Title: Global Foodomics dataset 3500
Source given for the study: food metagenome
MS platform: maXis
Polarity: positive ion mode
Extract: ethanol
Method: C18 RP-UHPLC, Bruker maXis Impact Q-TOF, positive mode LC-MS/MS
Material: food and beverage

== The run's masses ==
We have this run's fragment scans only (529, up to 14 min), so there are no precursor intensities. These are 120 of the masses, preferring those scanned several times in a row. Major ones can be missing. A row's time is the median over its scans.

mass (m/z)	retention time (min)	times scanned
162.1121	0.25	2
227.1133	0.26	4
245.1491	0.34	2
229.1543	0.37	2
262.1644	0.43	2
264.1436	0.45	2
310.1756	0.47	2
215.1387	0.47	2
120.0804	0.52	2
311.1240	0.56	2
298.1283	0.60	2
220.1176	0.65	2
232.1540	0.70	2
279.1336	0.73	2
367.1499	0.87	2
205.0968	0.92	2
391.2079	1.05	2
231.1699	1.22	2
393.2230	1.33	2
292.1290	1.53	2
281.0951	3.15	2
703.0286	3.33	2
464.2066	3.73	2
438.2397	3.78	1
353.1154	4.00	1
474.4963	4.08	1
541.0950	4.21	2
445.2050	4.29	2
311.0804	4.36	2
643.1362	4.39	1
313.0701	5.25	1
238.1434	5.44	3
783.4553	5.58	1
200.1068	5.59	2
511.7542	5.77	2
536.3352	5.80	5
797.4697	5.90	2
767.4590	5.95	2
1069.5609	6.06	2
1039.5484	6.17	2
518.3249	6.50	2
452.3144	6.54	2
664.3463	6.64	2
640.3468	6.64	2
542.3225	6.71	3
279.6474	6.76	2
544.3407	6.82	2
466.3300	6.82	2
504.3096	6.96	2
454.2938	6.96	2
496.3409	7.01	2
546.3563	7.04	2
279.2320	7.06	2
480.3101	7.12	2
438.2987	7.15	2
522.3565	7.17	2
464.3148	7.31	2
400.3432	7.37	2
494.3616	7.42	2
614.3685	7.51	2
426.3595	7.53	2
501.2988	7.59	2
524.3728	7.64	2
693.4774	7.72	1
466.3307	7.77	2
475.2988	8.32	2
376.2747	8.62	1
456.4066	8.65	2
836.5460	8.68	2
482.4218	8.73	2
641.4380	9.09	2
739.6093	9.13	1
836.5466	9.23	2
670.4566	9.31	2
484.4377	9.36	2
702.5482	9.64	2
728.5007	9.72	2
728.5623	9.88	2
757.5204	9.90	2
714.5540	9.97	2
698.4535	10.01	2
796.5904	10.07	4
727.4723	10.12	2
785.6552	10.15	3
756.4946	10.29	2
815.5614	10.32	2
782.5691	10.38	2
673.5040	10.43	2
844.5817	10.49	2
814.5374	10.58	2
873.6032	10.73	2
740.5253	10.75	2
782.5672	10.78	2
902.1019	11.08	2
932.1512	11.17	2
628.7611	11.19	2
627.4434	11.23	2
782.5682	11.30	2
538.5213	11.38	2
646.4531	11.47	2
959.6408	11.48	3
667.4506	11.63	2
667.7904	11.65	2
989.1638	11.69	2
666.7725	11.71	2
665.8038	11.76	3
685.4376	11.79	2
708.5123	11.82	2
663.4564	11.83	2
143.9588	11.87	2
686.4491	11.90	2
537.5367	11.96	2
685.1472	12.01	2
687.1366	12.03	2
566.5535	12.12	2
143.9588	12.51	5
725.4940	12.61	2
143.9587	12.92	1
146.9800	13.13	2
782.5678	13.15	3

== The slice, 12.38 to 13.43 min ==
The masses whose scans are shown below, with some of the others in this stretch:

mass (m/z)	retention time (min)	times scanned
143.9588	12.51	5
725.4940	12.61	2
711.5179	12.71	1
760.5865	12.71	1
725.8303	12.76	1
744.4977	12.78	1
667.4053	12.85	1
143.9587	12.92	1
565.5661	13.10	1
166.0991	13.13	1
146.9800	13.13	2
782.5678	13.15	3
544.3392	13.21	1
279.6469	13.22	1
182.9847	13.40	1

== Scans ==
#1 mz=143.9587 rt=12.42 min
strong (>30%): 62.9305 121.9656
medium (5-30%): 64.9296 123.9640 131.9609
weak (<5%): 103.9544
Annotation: Reads as inorganic or metal-containing ion. (p = 0.80)

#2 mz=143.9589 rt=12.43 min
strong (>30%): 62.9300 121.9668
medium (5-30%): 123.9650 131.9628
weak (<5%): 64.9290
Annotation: Reads as inorganic or metal-containing ion. (p = 0.80)

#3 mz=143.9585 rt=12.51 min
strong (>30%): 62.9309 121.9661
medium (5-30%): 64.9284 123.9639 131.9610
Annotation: Reads as inorganic or metal-containing ion. (p = 0.80)

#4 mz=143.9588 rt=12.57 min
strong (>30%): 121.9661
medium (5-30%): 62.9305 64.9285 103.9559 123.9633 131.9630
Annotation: Reads as inorganic or metal-containing ion. (p = 0.80)

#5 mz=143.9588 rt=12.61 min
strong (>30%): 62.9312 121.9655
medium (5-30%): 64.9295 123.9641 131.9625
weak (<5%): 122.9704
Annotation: Reads as inorganic or metal-containing ion. (p = 0.80)

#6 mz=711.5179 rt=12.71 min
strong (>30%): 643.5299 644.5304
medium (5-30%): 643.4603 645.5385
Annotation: Ion formula probably C42H72NaO7+. This ion alone may not settle the call. (p = 0.62)

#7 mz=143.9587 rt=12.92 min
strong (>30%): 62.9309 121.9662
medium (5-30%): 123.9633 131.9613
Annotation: Reads as inorganic or metal-containing ion. (p = 0.80)

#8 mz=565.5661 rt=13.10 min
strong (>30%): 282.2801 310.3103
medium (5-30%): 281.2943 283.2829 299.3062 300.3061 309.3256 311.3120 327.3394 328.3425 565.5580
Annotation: [M+H]+ of C36H72N2O2; a weak lead is N-[2-(hexadecanoylamino)ethyl]octadecanamide, CCCCCCCCCCCCCCCCCC(=O)NCCNC(=O)CCCCCCCCCCCCCCC or something close to it. (p = 0.55). Likely class: Fatty Acyls.
Fragment ions:
  327.3394 C20H43N2O+
  310.3103 C20H40NO+
  309.3256 C20H41N2+
  299.3062 C18H39N2O+
  282.2801 C18H36NO+
  281.2943 C18H37N2+

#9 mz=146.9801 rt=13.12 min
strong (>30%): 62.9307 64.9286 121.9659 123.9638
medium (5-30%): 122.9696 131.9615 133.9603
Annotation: Reads as inorganic or metal-containing ion. (p = 0.80)

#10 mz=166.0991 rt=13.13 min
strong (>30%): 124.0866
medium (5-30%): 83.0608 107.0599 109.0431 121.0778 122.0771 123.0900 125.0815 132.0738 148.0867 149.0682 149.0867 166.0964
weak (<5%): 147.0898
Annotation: Ion formula probably C8H12N3O+. This scan alone may not settle the call. (p = 0.62).
Fragment ions:
  166.0964 C8H12N3O+ (precursor)
  148.0867 C8H10N3+ loss of H2O
  124.0866 C6H10N3+ loss of C2H2O
  107.0599 C6H7N2+ loss of C2H5NO
  83.0608 C4H7N2+ loss of C4H5NO

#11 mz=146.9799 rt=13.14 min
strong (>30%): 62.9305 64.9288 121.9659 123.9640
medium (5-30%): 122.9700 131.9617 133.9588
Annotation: Reads as inorganic or metal-containing ion. (p = 0.80)

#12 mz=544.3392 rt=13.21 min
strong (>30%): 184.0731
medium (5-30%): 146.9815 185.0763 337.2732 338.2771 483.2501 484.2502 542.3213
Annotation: Probably LPC 20:4, C28H50NO7P, as [M+H]+. (p = 0.71).
Fragment ions:
  337.2732 C21H37O3+
  184.0731 C5H15NO4P+

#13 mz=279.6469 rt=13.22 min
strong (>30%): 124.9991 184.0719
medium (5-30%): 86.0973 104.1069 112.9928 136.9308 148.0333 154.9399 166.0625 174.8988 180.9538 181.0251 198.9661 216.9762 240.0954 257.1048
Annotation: Not annotated.

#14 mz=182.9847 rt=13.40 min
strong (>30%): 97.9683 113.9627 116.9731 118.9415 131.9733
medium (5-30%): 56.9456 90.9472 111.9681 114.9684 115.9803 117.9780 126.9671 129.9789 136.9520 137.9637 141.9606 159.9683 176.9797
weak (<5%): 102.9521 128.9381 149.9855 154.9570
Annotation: Reads as inorganic or metal-containing ion. (p = 0.80)

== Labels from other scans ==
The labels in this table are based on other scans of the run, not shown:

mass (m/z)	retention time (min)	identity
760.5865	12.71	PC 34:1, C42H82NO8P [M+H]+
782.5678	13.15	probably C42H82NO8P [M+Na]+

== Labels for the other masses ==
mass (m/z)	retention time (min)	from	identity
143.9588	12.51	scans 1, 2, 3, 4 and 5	probably an inorganic or metal-containing ion
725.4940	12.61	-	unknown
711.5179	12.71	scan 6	tentatively C42H72NaO7+
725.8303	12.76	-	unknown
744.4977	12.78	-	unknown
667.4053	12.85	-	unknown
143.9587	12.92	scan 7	probably an inorganic or metal-containing ion
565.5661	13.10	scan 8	tentatively N-[2-(hexadecanoylamino)ethyl]octadecanamide or an isomer, C36H72N2O2 [M+H]+, usually a lab contaminant
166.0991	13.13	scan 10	tentatively C8H12N3O+
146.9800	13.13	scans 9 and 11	probably an inorganic or metal-containing ion
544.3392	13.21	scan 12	likely LPC 20:4, C28H50NO7P [M+H]+
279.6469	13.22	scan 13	unknown
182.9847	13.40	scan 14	probably an inorganic or metal-containing ion